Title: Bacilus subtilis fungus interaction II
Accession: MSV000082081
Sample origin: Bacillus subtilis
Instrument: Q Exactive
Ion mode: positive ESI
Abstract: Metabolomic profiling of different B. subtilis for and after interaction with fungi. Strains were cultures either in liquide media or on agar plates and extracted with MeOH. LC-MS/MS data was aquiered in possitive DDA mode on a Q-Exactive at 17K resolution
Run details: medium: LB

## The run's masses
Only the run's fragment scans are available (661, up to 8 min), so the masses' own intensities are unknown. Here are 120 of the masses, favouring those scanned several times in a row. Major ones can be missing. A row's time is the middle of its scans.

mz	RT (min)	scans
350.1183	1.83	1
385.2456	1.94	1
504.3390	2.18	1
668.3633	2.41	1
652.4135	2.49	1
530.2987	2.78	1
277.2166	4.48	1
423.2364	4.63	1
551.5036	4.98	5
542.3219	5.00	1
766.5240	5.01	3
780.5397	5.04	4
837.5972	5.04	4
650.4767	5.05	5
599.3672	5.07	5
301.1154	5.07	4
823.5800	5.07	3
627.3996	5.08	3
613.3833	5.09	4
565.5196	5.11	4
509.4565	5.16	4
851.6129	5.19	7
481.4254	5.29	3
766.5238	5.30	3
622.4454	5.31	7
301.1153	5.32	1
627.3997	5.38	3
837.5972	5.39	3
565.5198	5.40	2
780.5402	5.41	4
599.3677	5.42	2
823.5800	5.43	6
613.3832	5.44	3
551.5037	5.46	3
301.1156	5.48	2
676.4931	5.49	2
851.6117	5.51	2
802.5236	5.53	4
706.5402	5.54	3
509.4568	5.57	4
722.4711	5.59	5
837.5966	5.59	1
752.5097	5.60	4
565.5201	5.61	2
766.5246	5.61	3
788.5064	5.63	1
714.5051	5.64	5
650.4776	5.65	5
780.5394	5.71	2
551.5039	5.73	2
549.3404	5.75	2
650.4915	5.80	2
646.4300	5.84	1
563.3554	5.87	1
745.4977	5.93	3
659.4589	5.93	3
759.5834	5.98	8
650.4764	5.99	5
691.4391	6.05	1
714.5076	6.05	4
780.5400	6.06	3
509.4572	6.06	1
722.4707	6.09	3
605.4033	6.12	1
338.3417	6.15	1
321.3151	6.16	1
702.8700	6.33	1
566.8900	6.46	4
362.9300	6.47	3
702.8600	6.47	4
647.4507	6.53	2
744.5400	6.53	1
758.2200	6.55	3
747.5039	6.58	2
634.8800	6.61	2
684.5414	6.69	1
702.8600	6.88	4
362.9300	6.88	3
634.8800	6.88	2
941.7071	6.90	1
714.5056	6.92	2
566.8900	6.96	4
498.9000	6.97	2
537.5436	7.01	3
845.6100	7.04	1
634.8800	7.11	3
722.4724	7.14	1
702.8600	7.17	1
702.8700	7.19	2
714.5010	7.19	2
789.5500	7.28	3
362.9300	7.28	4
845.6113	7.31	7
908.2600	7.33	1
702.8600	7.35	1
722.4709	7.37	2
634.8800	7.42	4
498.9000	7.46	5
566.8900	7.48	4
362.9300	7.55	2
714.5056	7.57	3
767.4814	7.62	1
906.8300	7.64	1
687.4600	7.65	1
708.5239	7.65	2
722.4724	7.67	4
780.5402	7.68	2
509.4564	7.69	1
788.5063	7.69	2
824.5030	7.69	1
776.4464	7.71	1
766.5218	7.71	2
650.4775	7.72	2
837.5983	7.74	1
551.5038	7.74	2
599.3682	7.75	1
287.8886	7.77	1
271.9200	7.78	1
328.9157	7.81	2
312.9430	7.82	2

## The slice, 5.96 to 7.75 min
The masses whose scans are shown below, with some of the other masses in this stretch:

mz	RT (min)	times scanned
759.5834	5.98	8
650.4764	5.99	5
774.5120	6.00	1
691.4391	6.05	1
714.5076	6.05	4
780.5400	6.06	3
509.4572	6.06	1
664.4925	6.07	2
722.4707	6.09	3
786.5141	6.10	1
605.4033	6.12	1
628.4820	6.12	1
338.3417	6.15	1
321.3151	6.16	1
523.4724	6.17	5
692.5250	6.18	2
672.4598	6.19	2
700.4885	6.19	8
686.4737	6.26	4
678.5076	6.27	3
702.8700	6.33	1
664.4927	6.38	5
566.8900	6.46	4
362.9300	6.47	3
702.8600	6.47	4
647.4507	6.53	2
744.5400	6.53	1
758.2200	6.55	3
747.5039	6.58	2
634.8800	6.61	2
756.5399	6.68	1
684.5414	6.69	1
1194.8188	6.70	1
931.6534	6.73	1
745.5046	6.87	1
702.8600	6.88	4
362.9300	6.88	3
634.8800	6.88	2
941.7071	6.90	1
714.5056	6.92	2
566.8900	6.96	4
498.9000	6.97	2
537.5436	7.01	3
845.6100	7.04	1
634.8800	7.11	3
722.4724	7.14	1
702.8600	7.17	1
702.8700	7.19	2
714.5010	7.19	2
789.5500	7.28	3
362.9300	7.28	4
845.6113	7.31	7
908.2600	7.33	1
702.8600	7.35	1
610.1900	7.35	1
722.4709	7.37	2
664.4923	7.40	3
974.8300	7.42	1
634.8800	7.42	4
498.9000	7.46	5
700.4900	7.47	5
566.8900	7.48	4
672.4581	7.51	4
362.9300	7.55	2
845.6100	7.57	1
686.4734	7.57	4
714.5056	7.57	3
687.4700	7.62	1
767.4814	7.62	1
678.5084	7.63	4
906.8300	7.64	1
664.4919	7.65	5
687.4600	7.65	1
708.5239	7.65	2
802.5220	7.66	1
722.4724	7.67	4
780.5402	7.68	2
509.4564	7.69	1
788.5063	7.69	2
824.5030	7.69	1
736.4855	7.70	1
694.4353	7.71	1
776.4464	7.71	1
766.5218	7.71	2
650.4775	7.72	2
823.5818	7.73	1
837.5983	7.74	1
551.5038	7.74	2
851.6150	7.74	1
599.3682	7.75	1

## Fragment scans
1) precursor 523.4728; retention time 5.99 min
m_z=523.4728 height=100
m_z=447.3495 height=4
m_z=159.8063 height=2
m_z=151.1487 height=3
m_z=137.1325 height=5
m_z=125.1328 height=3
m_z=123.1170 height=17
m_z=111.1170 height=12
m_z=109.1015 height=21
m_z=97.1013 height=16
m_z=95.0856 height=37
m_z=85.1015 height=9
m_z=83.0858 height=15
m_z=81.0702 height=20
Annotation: Best ion formula, uncertain: C33H63O4+. Confidence 0.66.
Peak formulas, by exact mass: m/z 81.0702 C6H9+; m/z 83.0858 C6H11+; m/z 85.1015 C6H13+; m/z 95.0856 C7H11+; m/z 97.1013 C7H13+; m/z 109.1015 C8H13+; m/z 111.1170 C8H15+; m/z 123.1170 C9H15+; m/z 125.1328 C9H17+; m/z 137.1325 C10H17+; m/z 151.1487 C11H19+; m/z 523.4728 C33H63O4+ precursor

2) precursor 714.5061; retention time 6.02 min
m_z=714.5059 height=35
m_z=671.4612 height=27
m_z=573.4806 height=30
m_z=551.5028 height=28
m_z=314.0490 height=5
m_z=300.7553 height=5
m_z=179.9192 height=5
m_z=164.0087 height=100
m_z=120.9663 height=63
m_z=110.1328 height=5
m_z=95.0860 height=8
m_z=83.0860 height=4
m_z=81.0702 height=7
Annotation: PE 32:0, C37H74NO8P, [M+Na]+ (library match).
Peak formulas, by exact mass: m/z 164.0087 C2H8NNaO4P+; m/z 671.4612 C35H69NaO8P+ loss of C2H5N; m/z 714.5059 C37H74NNaO8P+ precursor

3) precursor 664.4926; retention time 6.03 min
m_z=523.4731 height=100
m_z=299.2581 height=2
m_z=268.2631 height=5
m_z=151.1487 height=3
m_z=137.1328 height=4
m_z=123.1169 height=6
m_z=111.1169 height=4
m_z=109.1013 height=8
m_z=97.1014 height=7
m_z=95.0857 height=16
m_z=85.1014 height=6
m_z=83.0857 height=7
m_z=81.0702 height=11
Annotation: Fragments are those of a phosphatidylethanolamine. Mass fits PE 30:0, C35H70NO8P, as [M+H]+. Only the total of carbons and double bonds is known.
Peak formulas, by exact mass: m/z 81.0702 C6H9+; m/z 83.0857 C6H11+; m/z 85.1014 C6H13+; m/z 95.0857 C7H11+; m/z 97.1014 C7H13+; m/z 109.1013 C8H13+; m/z 111.1169 C8H15+; m/z 123.1169 C9H15+; m/z 137.1328 C10H17+; m/z 268.2631 C17H34NO+; m/z 523.4731 C33H63O4+

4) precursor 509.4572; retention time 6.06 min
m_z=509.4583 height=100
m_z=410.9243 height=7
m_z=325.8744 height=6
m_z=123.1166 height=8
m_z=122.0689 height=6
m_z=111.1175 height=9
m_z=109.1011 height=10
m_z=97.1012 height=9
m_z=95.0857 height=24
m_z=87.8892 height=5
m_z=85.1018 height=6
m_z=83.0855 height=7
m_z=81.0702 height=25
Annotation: Best ion formula, uncertain: C32H61O4+. Possibly formed in the source. Confidence 0.81.
Peak formulas, by exact mass: m/z 81.0702 C6H9+; m/z 83.0855 C6H11+; m/z 85.1018 C6H13+; m/z 95.0857 C7H11+; m/z 97.1012 C7H13+; m/z 109.1011 C8H13+; m/z 111.1175 C8H15+; m/z 123.1166 C9H15+; m/z 509.4583 C32H61O4+ precursor

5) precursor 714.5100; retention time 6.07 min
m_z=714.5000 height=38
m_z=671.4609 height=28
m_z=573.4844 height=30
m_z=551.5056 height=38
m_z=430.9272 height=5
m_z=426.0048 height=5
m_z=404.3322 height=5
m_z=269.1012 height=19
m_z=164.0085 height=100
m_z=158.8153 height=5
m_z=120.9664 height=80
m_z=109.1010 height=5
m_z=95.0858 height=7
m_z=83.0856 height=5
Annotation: Likely formula C37H74NO8P ([M+Na]+, ion C37H74NNaO8P+). Confidence 0.96. Likely class: Glycerophospholipids.
Peak formulas, by exact mass: m/z 83.0856 C6H11+; m/z 95.0858 C7H11+; m/z 109.1010 C8H13+; m/z 164.0085 C2H8NNaO4P+; m/z 551.5056 C35H67O4+; m/z 573.4844 C35H66NaO4+; m/z 671.4609 C35H69NaO8P+ loss of C2H5N; m/z 714.5000 C37H74NNaO8P+ precursor

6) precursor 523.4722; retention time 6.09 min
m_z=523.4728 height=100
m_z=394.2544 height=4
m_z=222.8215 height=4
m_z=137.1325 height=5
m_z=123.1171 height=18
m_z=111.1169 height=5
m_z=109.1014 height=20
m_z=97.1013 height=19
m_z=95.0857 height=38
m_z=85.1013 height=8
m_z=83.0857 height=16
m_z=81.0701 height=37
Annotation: Best ion formula, uncertain: C33H63O4+. Confidence 0.66.
Peak formulas, by exact mass: m/z 81.0701 C6H9+; m/z 83.0857 C6H11+; m/z 85.1013 C6H13+; m/z 95.0857 C7H11+; m/z 97.1013 C7H13+; m/z 109.1014 C8H13+; m/z 111.1169 C8H15+; m/z 123.1171 C9H15+; m/z 137.1325 C10H17+; m/z 523.4728 C33H63O4+ precursor

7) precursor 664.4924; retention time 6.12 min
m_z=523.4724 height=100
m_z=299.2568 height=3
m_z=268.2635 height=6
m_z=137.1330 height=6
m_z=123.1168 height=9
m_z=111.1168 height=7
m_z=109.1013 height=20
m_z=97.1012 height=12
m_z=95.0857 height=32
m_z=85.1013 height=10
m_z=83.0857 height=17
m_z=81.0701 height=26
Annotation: PE 30:0, C35H70NO8P, [M+H]+; phosphatidylethanolamine by its class-specific fragments. Only the total of carbons and double bonds is known.
Peak formulas, by exact mass: m/z 81.0701 C6H9+; m/z 83.0857 C6H11+; m/z 85.1013 C6H13+; m/z 95.0857 C7H11+; m/z 97.1012 C7H13+; m/z 109.1013 C8H13+; m/z 111.1168 C8H15+; m/z 123.1168 C9H15+; m/z 137.1330 C10H17+; m/z 268.2635 C17H34NO+; m/z 523.4724 C33H63O4+

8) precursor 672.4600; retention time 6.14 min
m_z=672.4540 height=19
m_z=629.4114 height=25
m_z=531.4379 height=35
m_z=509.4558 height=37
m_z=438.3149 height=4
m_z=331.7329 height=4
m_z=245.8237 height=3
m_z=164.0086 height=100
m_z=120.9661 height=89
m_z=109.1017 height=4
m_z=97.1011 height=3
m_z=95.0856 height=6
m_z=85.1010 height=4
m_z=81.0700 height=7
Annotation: [M+Na]+ of PE 29:0, C34H68NO8P. Confidence 0.99.
Peak formulas, by exact mass: m/z 81.0700 C6H9+; m/z 85.1010 C6H13+; m/z 95.0856 C7H11+; m/z 109.1017 C8H13+; m/z 164.0086 C2H8NNaO4P+; m/z 531.4379 C32H60NaO4+; m/z 672.4540 C34H68NNaO8P+ precursor

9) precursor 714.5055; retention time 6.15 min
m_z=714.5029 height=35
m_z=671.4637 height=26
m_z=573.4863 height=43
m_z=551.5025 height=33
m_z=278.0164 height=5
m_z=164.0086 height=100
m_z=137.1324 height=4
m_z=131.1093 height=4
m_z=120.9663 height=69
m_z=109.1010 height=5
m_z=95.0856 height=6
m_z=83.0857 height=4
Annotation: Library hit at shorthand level: PE 32:0 | C37H74NO8P | [M+Na]+.
Peak formulas, by exact mass: m/z 164.0086 C2H8NNaO4P+; m/z 573.4863 C35H66NaO4+; m/z 671.4637 C35H69NaO8P+ loss of C2H5N; m/z 714.5029 C37H74NNaO8P+ precursor

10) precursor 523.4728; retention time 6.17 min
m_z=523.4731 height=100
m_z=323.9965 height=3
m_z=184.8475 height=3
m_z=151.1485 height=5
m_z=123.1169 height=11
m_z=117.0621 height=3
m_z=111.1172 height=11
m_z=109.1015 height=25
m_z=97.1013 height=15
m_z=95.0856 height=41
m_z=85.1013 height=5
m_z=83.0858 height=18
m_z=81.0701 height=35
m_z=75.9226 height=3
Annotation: Best ion formula, uncertain: C33H63O4+. Confidence 0.66.
Peak formulas, by exact mass: m/z 81.0701 C6H9+; m/z 83.0858 C6H11+; m/z 85.1013 C6H13+; m/z 95.0856 C7H11+; m/z 97.1013 C7H13+; m/z 109.1015 C8H13+; m/z 111.1172 C8H15+; m/z 123.1169 C9H15+; m/z 151.1485 C11H19+; m/z 523.4731 C33H63O4+ precursor

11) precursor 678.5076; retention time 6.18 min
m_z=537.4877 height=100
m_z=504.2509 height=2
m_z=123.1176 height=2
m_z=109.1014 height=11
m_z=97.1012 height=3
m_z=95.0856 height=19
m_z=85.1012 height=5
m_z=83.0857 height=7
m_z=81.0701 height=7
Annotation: PE 31:0, C36H72NO8P, [M+H]+; phosphatidylethanolamine by its class-specific fragments. Only the total of carbons and double bonds is known.
Peak formulas, by exact mass: m/z 81.0701 C6H9+; m/z 83.0857 C6H11+; m/z 85.1012 C6H13+; m/z 95.0856 C7H11+; m/z 109.1014 C8H13+; m/z 537.4877 C34H65O4+

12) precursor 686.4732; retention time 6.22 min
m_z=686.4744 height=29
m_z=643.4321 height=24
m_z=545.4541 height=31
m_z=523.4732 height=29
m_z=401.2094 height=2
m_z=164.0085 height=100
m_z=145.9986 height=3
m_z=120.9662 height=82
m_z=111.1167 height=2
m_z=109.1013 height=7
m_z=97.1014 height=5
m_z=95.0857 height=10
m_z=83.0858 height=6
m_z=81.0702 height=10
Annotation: Likely formula C35H70NO8P ([M+Na]+, ion C35H70NNaO8P+). Confidence 0.96.
Peak formulas, by exact mass: m/z 81.0702 C6H9+; m/z 83.0858 C6H11+; m/z 95.0857 C7H11+; m/z 97.1014 C7H13+; m/z 109.1013 C8H13+; m/z 164.0085 C2H8NNaO4P+; m/z 545.4541 C33H62NaO4+; m/z 643.4321 C33H65NaO8P+ loss of C2H5N; m/z 686.4744 C35H70NNaO8P+ precursor

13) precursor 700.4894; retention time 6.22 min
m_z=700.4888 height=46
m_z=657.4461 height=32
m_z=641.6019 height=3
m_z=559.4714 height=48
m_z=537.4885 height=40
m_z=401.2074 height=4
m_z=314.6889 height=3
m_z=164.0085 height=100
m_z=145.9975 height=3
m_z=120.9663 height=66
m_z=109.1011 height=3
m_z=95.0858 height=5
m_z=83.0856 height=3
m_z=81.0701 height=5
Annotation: Likely formula C36H72NO8P ([M+Na]+, ion C36H72NNaO8P+). Confidence 0.99.
Peak formulas, by exact mass: m/z 81.0701 C6H9+; m/z 95.0858 C7H11+; m/z 164.0085 C2H8NNaO4P+; m/z 559.4714 C34H64NaO4+; m/z 657.4461 C34H67NaO8P+ loss of C2H5N; m/z 700.4888 C36H72NNaO8P+ precursor

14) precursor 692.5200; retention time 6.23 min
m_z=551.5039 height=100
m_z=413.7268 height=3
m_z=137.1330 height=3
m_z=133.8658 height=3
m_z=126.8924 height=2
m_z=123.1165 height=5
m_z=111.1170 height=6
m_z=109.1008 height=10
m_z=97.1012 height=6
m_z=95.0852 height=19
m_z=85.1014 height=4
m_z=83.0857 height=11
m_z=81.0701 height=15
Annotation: [M+H]+ of PE 32:0, C37H74NO8P (rule-based lipid annotation).
Peak formulas, by exact mass: m/z 81.0701 C6H9+; m/z 83.0857 C6H11+; m/z 95.0852 C7H11+; m/z 97.1012 C7H13+; m/z 109.1008 C8H13+; m/z 111.1170 C8H15+; m/z 123.1165 C9H15+; m/z 551.5039 C35H67O4+

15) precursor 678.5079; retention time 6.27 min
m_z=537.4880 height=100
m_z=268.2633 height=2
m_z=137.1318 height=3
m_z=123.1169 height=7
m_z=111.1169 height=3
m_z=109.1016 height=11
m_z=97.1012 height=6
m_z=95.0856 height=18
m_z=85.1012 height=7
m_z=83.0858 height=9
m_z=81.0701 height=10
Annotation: Fragments are those of a phosphatidylethanolamine. Mass fits PE 31:0, C36H72NO8P, as [M+H]+.
Peak formulas, by exact mass: m/z 81.0701 C6H9+; m/z 83.0858 C6H11+; m/z 85.1012 C6H13+; m/z 95.0856 C7H11+; m/z 97.1012 C7H13+; m/z 109.1016 C8H13+; m/z 123.1169 C9H15+; m/z 537.4880 C34H65O4+

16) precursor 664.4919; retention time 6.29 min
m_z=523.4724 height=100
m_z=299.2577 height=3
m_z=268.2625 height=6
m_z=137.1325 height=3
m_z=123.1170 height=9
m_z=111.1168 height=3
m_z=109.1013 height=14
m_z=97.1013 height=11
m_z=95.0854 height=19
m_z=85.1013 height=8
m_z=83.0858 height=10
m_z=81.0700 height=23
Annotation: PE 30:0, C35H70NO8P, [M+H]+; phosphatidylethanolamine by its class-specific fragments.
Peak formulas, by exact mass: m/z 81.0700 C6H9+; m/z 83.0858 C6H11+; m/z 85.1013 C6H13+; m/z 95.0854 C7H11+; m/z 97.1013 C7H13+; m/z 109.1013 C8H13+; m/z 123.1170 C9H15+; m/z 268.2625 C17H34NO+; m/z 523.4724 C33H63O4+

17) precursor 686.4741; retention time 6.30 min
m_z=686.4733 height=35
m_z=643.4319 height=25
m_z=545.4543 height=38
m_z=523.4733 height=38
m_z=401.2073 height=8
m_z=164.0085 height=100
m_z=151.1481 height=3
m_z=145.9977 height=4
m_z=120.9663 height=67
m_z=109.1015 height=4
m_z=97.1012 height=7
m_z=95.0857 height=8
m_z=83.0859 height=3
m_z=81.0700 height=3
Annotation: Likely formula C35H70NO8P ([M+Na]+, ion C35H70NNaO8P+). Confidence 0.95.
Peak formulas, by exact mass: m/z 95.0857 C7H11+; m/z 97.1012 C7H13+; m/z 109.1015 C8H13+; m/z 164.0085 C2H8NNaO4P+; m/z 401.2073 C18H35NaO6P+; m/z 523.4733 C33H63O4+; m/z 545.4543 C33H62NaO4+; m/z 643.4319 C33H65NaO8P+ loss of C2H5N; m/z 686.4733 C35H70NNaO8P+ precursor

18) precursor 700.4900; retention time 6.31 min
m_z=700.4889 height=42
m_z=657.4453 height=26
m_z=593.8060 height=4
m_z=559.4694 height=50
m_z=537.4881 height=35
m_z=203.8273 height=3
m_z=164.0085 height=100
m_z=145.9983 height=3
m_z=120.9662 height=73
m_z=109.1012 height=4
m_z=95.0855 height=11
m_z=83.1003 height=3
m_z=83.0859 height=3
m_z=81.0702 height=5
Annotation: Likely formula C36H72NO8P ([M+Na]+, ion C36H72NNaO8P+). Confidence 0.99.
Peak formulas, by exact mass: m/z 81.0702 C6H9+; m/z 95.0855 C7H11+; m/z 109.1012 C8H13+; m/z 164.0085 C2H8NNaO4P+; m/z 559.4694 C34H64NaO4+; m/z 657.4453 C34H67NaO8P+ loss of C2H5N; m/z 700.4889 C36H72NNaO8P+ precursor

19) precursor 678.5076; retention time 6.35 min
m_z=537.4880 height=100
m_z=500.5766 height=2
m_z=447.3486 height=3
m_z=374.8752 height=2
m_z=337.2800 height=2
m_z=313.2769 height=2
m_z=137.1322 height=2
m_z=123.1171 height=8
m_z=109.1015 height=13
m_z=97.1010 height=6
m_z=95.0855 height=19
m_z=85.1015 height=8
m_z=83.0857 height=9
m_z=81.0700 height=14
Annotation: Lipid: PE 31:0 (C36H72NO8P, [M+H]+). Sum composition; the individual chains are not resolved.
Peak formulas, by exact mass: m/z 81.0700 C6H9+; m/z 83.0857 C6H11+; m/z 85.1015 C6H13+; m/z 95.0855 C7H11+; m/z 97.1010 C7H13+; m/z 109.1015 C8H13+; m/z 123.1171 C9H15+; m/z 537.4880 C34H65O4+

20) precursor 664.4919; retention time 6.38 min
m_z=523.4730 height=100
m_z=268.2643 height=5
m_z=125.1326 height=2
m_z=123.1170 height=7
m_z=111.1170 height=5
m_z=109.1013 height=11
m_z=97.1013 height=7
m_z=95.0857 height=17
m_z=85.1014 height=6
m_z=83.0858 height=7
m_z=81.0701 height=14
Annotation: Lipid: PE 30:0 (C35H70NO8P, [M+H]+). Only the total of carbons and double bonds is known.
Peak formulas, by exact mass: m/z 81.0701 C6H9+; m/z 83.0858 C6H11+; m/z 85.1014 C6H13+; m/z 95.0857 C7H11+; m/z 97.1013 C7H13+; m/z 109.1013 C8H13+; m/z 111.1170 C8H15+; m/z 123.1170 C9H15+; m/z 268.2643 C17H34NO+; m/z 523.4730 C33H63O4+

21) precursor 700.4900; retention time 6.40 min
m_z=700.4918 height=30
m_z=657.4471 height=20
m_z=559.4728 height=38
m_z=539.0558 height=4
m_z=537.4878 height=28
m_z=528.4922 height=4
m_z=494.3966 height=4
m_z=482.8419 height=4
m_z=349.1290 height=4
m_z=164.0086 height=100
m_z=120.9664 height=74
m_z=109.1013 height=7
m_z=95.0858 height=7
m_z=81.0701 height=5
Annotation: Likely formula C36H72NO8P ([M+Na]+, ion C36H72NNaO8P+). Confidence 0.98. Likely class: Glycerophospholipids.
Peak formulas, by exact mass: m/z 81.0701 C6H9+; m/z 95.0858 C7H11+; m/z 109.1013 C8H13+; m/z 164.0086 C2H8NNaO4P+; m/z 494.3966 C26H57NO5P+; m/z 657.4471 C34H67NaO8P+ loss of C2H5N; m/z 700.4918 C36H72NNaO8P+ precursor

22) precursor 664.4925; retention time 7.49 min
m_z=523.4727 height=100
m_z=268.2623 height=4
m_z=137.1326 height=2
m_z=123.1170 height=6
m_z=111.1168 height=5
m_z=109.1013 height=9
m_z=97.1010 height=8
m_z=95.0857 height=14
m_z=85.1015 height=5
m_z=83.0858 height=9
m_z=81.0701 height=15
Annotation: PE 30:0, C35H70NO8P, [M+H]+; phosphatidylethanolamine by its class-specific fragments.
Peak formulas, by exact mass: m/z 81.0701 C6H9+; m/z 83.0858 C6H11+; m/z 85.1015 C6H13+; m/z 95.0857 C7H11+; m/z 97.1010 C7H13+; m/z 109.1013 C8H13+; m/z 111.1168 C8H15+; m/z 123.1170 C9H15+; m/z 523.4727 C33H63O4+

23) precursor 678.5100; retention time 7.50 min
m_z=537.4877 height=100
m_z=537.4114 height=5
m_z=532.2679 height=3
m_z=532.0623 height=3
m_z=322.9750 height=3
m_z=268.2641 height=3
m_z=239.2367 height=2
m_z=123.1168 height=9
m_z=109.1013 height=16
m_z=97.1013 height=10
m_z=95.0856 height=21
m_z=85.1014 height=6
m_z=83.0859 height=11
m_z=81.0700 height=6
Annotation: PE 31:0, C36H72NO8P, [M+H]+; phosphatidylethanolamine by its class-specific fragments. Only the total of carbons and double bonds is known.
Peak formulas, by exact mass: m/z 81.0700 C6H9+; m/z 83.0859 C6H11+; m/z 85.1014 C6H13+; m/z 95.0856 C7H11+; m/z 97.1013 C7H13+; m/z 109.1013 C8H13+; m/z 123.1168 C9H15+; m/z 537.4877 C34H65O4+

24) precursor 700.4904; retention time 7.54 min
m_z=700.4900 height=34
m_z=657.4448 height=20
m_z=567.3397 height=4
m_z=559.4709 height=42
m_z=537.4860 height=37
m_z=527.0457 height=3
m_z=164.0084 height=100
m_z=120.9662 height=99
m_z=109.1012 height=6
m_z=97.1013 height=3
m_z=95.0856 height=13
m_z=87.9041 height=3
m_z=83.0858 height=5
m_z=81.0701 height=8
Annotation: Likely formula C36H72NO8P ([M+Na]+, ion C36H72NNaO8P+). Confidence 0.99. Likely class: Glycerophospholipids.
Peak formulas, by exact mass: m/z 81.0701 C6H9+; m/z 83.0858 C6H11+; m/z 95.0856 C7H11+; m/z 109.1012 C8H13+; m/z 164.0084 C2H8NNaO4P+; m/z 559.4709 C34H64NaO4+; m/z 657.4448 C34H67NaO8P+ loss of C2H5N; m/z 700.4900 C36H72NNaO8P+ precursor

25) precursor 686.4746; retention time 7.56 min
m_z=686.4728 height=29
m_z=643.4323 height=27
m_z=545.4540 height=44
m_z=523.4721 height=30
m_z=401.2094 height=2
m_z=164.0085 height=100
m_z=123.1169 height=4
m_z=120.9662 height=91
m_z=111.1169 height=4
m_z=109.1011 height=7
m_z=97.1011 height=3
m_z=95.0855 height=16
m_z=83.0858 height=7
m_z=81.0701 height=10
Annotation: Likely formula C35H70NO8P ([M+Na]+, ion C35H70NNaO8P+). Confidence 0.95.
Peak formulas, by exact mass: m/z 81.0701 C6H9+; m/z 83.0858 C6H11+; m/z 95.0855 C7H11+; m/z 109.1011 C8H13+; m/z 164.0085 C2H8NNaO4P+; m/z 545.4540 C33H62NaO4+; m/z 643.4323 C33H65NaO8P+ loss of C2H5N; m/z 686.4728 C35H70NNaO8P+ precursor

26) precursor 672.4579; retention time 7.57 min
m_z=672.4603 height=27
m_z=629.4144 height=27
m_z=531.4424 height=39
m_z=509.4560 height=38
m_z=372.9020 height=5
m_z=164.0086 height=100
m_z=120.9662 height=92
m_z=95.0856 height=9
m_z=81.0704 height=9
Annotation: [M+Na]+ of PE 29:0, C34H68NO8P. Confidence 0.99.
Peak formulas, by exact mass: m/z 81.0704 C6H9+; m/z 95.0856 C7H11+; m/z 164.0086 C2H8NNaO4P+; m/z 629.4144 C32H63NaO8P+ loss of C2H5N; m/z 672.4603 C34H68NNaO8P+ precursor

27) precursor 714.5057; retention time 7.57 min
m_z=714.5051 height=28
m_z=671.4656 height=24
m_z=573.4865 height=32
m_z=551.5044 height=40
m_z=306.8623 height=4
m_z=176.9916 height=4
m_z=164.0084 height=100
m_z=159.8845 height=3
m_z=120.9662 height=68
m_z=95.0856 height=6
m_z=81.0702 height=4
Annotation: [M+Na]+ of PE 32:0, C37H74NO8P; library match, given at the level the spectrum supports. Only the total of carbons and double bonds is known.
Peak formulas, by exact mass: m/z 164.0084 C2H8NNaO4P+; m/z 573.4865 C35H66NaO4+; m/z 671.4656 C35H69NaO8P+ loss of C2H5N; m/z 714.5051 C37H74NNaO8P+ precursor

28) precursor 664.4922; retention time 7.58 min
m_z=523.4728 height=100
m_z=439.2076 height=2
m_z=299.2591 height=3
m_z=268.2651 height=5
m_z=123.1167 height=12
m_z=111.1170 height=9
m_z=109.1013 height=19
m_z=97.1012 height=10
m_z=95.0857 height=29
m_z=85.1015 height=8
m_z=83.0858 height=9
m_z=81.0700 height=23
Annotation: PE 30:0, C35H70NO8P, [M+H]+; phosphatidylethanolamine by its class-specific fragments. Only the total of carbons and double bonds is known.
Peak formulas, by exact mass: m/z 81.0700 C6H9+; m/z 83.0858 C6H11+; m/z 85.1015 C6H13+; m/z 95.0857 C7H11+; m/z 97.1012 C7H13+; m/z 109.1013 C8H13+; m/z 111.1170 C8H15+; m/z 123.1167 C9H15+; m/z 268.2651 C17H34NO+; m/z 523.4728 C33H63O4+

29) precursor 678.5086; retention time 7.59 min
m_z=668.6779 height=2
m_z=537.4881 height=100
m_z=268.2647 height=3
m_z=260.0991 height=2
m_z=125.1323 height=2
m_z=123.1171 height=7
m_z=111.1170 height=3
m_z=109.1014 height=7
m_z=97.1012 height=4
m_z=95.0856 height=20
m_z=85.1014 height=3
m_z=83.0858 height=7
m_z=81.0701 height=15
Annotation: Lipid: PE 31:0 (C36H72NO8P, [M+H]+). Only the total of carbons and double bonds is known.
Peak formulas, by exact mass: m/z 81.0701 C6H9+; m/z 83.0858 C6H11+; m/z 95.0856 C7H11+; m/z 97.1012 C7H13+; m/z 109.1014 C8H13+; m/z 123.1171 C9H15+; m/z 537.4881 C34H65O4+

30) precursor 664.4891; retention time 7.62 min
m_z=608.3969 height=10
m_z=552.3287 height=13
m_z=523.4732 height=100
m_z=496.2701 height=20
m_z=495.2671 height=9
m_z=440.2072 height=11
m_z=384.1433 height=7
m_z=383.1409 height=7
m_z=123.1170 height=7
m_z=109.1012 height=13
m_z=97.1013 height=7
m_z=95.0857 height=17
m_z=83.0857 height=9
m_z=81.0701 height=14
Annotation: [M+H]+ of PE 30:0, C35H70NO8P (rule-based lipid annotation).
Peak formulas, by exact mass: m/z 81.0701 C6H9+; m/z 83.0857 C6H11+; m/z 95.0857 C7H11+; m/z 97.1013 C7H13+; m/z 109.1012 C8H13+; m/z 123.1170 C9H15+; m/z 523.4732 C33H63O4+

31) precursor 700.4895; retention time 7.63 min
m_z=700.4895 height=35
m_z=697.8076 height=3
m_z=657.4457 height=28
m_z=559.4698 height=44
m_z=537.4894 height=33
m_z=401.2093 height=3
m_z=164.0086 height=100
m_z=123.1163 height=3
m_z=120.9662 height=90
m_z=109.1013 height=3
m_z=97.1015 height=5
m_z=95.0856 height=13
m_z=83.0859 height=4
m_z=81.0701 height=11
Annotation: Likely formula C36H72NO8P ([M+Na]+, ion C36H72NNaO8P+). Confidence 0.99. Likely class: Glycerophospholipids.
Peak formulas, by exact mass: m/z 81.0701 C6H9+; m/z 95.0856 C7H11+; m/z 97.1015 C7H13+; m/z 164.0086 C2H8NNaO4P+; m/z 537.4894 C34H65O4+; m/z 559.4698 C34H64NaO4+; m/z 657.4457 C34H67NaO8P+ loss of C2H5N; m/z 700.4895 C36H72NNaO8P+ precursor

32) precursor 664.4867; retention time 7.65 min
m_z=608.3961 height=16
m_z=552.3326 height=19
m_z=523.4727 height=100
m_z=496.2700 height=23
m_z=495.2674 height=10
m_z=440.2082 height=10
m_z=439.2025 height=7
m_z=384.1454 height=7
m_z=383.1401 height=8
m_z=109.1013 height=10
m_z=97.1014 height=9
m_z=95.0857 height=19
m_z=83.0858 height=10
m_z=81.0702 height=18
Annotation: Composition C35H71NO8P+; not identified further. Confidence 0.98. Likely class: Glycerophospholipids.
Peak formulas, by exact mass: m/z 81.0702 C6H9+; m/z 83.0858 C6H11+; m/z 95.0857 C7H11+; m/z 97.1014 C7H13+; m/z 109.1013 C8H13+; m/z 523.4727 C33H63O4+

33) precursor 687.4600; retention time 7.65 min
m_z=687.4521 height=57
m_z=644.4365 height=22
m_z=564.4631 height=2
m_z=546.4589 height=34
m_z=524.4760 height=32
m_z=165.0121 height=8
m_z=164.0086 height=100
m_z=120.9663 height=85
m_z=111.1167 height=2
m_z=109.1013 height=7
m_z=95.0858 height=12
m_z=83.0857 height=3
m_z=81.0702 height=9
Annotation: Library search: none. Formula: undetermined. Low-mass fragments fit 109.1013 C8H13+, 95.0858 C7H11+, 81.0702 C6H9+.

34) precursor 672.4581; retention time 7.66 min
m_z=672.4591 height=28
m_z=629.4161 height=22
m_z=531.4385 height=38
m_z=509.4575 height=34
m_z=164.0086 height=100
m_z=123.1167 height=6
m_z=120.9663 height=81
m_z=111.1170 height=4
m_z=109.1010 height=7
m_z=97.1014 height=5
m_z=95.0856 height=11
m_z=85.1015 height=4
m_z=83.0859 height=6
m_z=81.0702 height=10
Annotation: [M+Na]+ of PE 29:0, C34H68NO8P. Confidence 0.99.
Peak formulas, by exact mass: m/z 81.0702 C6H9+; m/z 83.0859 C6H11+; m/z 95.0856 C7H11+; m/z 97.1014 C7H13+; m/z 109.1010 C8H13+; m/z 123.1167 C9H15+; m/z 164.0086 C2H8NNaO4P+; m/z 531.4385 C32H60NaO4+; m/z 629.4161 C32H63NaO8P+ loss of C2H5N; m/z 672.4591 C34H68NNaO8P+ precursor

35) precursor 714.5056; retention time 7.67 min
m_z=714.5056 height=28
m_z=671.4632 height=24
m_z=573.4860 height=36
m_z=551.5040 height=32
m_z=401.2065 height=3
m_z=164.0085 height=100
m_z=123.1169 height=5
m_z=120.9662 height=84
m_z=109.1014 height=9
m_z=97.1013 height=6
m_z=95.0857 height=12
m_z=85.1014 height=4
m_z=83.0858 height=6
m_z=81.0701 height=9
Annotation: Likely formula C37H74NO8P ([M+Na]+, ion C37H74NNaO8P+). Confidence 0.97. Likely class: Glycerophospholipids.
Peak formulas, by exact mass: m/z 81.0701 C6H9+; m/z 83.0858 C6H11+; m/z 85.1014 C6H13+; m/z 95.0857 C7H11+; m/z 97.1013 C7H13+; m/z 109.1014 C8H13+; m/z 123.1169 C9H15+; m/z 164.0085 C2H8NNaO4P+; m/z 573.4860 C35H66NaO4+; m/z 671.4632 C35H69NaO8P+ loss of C2H5N; m/z 714.5056 C37H74NNaO8P+ precursor

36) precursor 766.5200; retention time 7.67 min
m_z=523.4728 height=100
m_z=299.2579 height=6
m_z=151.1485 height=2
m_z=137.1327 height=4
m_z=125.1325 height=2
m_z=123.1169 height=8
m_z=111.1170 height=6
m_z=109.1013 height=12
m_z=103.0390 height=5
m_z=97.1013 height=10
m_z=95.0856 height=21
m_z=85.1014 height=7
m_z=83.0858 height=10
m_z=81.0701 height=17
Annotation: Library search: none. Formula: undetermined. Low-mass fragments fit 123.1169 C9H15+, 111.1170 C8H15+, 109.1013 C8H13+, 97.1013 C7H13+, 95.0856 C7H11+, 85.1014 C6H13+, 83.0858 C6H11+, 81.0701 C6H9+.

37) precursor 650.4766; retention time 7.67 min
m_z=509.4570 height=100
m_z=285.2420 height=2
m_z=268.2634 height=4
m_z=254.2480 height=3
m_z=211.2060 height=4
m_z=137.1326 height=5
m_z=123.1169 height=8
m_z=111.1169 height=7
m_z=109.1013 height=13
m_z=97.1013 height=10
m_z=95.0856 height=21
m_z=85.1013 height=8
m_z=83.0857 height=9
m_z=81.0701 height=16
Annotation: Level 3: PE 29:0 | C34H68NO8P | [M+H]+. Only the total of carbons and double bonds is known.
Peak formulas, by exact mass: m/z 81.0701 C6H9+; m/z 83.0857 C6H11+; m/z 85.1013 C6H13+; m/z 95.0856 C7H11+; m/z 97.1013 C7H13+; m/z 109.1013 C8H13+; m/z 111.1169 C8H15+; m/z 123.1169 C9H15+; m/z 137.1326 C10H17+; m/z 268.2634 C17H34NO+; m/z 509.4570 C32H61O4+

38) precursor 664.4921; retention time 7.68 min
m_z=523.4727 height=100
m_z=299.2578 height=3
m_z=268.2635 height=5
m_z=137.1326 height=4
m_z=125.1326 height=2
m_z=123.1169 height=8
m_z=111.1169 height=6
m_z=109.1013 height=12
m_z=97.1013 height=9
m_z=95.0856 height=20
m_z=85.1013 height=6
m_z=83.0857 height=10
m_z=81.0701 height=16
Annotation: phosphatidylethanolamine; PE 30:0; C35H70NO8P; [M+H]+.
Peak formulas, by exact mass: m/z 81.0701 C6H9+; m/z 83.0857 C6H11+; m/z 85.1013 C6H13+; m/z 95.0856 C7H11+; m/z 97.1013 C7H13+; m/z 109.1013 C8H13+; m/z 111.1169 C8H15+; m/z 123.1169 C9H15+; m/z 137.1326 C10H17+; m/z 268.2635 C17H34NO+; m/z 523.4727 C33H63O4+

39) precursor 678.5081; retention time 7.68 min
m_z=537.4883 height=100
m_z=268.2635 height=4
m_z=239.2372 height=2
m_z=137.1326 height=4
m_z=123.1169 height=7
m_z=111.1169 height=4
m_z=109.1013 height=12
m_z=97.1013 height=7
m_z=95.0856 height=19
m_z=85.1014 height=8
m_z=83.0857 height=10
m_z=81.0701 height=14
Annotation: Fragments are those of a phosphatidylethanolamine. Mass fits PE 31:0, C36H72NO8P, as [M+H]+.
Peak formulas, by exact mass: m/z 81.0701 C6H9+; m/z 83.0857 C6H11+; m/z 85.1014 C6H13+; m/z 95.0856 C7H11+; m/z 97.1013 C7H13+; m/z 109.1013 C8H13+; m/z 111.1169 C8H15+; m/z 123.1169 C9H15+; m/z 268.2635 C17H34NO+; m/z 537.4883 C34H65O4+

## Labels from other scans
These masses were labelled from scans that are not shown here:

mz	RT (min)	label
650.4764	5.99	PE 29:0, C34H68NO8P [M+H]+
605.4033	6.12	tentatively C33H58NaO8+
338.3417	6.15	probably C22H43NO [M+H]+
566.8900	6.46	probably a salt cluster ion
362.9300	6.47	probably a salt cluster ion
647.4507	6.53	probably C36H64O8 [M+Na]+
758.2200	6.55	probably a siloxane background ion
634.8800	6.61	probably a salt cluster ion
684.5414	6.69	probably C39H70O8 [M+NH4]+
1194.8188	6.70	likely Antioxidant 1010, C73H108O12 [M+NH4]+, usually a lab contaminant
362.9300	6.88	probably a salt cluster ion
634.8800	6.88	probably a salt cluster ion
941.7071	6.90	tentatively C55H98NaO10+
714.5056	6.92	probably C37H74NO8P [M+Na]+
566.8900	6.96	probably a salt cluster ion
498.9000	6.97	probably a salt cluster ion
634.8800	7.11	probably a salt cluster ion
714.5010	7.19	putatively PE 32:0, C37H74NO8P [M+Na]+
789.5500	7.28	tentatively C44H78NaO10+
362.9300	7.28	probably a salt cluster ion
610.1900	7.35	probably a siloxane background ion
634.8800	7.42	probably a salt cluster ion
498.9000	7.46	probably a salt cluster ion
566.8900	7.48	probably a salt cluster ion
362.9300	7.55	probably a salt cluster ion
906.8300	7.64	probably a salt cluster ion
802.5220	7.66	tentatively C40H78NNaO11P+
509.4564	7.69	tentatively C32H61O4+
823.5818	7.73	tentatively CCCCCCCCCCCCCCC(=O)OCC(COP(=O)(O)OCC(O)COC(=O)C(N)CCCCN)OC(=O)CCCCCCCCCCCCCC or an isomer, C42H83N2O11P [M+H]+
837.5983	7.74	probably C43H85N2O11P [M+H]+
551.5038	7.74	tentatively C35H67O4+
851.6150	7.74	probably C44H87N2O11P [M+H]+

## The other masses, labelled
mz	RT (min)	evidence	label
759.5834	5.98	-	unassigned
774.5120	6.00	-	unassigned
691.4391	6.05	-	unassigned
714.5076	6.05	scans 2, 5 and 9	putatively PE 32:0, C37H74NO8P [M+Na]+
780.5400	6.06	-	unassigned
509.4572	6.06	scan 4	tentatively C32H61O4+
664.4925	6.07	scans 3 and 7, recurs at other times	PE 30:0, C35H70NO8P [M+H]+ (perhaps background, or a peak's tail)
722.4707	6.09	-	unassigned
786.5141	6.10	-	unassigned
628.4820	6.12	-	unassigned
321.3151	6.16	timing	probably [M+H-NH3]+ of the molecule that gives 338.3417 (C22H43NO)
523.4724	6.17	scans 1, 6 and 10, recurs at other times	tentatively C33H63O4+ (perhaps background, or a peak's tail)
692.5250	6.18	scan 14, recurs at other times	PE 32:0, C37H74NO8P [M+H]+ (perhaps background, or a peak's tail)
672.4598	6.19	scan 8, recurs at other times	PE 29:0, C34H68NO8P [M+Na]+ (perhaps background, or a peak's tail)
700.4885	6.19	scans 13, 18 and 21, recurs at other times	probably C36H72NO8P [M+Na]+ (perhaps background, or a peak's tail)
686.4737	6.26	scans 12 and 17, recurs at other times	probably C35H70NO8P [M+Na]+ (perhaps background, or a peak's tail)
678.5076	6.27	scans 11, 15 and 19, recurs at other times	PE 31:0, C36H72NO8P [M+H]+ (perhaps background, or a peak's tail)
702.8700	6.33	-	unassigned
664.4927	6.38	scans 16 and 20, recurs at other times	PE 30:0, C35H70NO8P [M+H]+ (perhaps background, or a peak's tail)
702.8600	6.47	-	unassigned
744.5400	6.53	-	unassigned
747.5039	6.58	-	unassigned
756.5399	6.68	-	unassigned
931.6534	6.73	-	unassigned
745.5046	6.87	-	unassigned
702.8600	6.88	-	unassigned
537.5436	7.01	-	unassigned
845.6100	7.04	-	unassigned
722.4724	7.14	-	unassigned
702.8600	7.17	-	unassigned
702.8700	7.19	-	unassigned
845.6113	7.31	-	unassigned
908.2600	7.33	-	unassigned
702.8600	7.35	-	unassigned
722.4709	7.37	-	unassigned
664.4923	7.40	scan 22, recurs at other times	PE 30:0, C35H70NO8P [M+H]+ (perhaps background, or a peak's tail)
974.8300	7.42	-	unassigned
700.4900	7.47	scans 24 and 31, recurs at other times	probably C36H72NO8P [M+Na]+ (perhaps background, or a peak's tail)
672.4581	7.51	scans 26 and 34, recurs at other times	PE 29:0, C34H68NO8P [M+Na]+ (perhaps background, or a peak's tail)
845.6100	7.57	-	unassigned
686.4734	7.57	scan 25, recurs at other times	probably C35H70NO8P [M+Na]+ (perhaps background, or a peak's tail)
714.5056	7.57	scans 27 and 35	putatively PE 32:0, C37H74NO8P [M+Na]+
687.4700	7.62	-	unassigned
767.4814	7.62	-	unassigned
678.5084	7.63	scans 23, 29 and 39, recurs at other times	PE 31:0, C36H72NO8P [M+H]+ (perhaps background, or a peak's tail)
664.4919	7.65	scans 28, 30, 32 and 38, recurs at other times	PE 30:0, C35H70NO8P [M+H]+ (perhaps background, or a peak's tail)
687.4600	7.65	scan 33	unassigned
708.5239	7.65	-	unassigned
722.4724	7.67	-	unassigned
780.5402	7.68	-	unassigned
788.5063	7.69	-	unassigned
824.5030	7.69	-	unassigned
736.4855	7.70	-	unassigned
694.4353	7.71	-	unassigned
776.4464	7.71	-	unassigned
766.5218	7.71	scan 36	unassigned
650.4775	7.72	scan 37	PE 29:0, C34H68NO8P [M+H]+
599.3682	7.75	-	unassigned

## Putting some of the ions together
- At 6.15 min, 2 masses probably come from one molecule, C22H43NO: 338.3417 [M+H]+ and 321.3151 [M+H-NH3]+.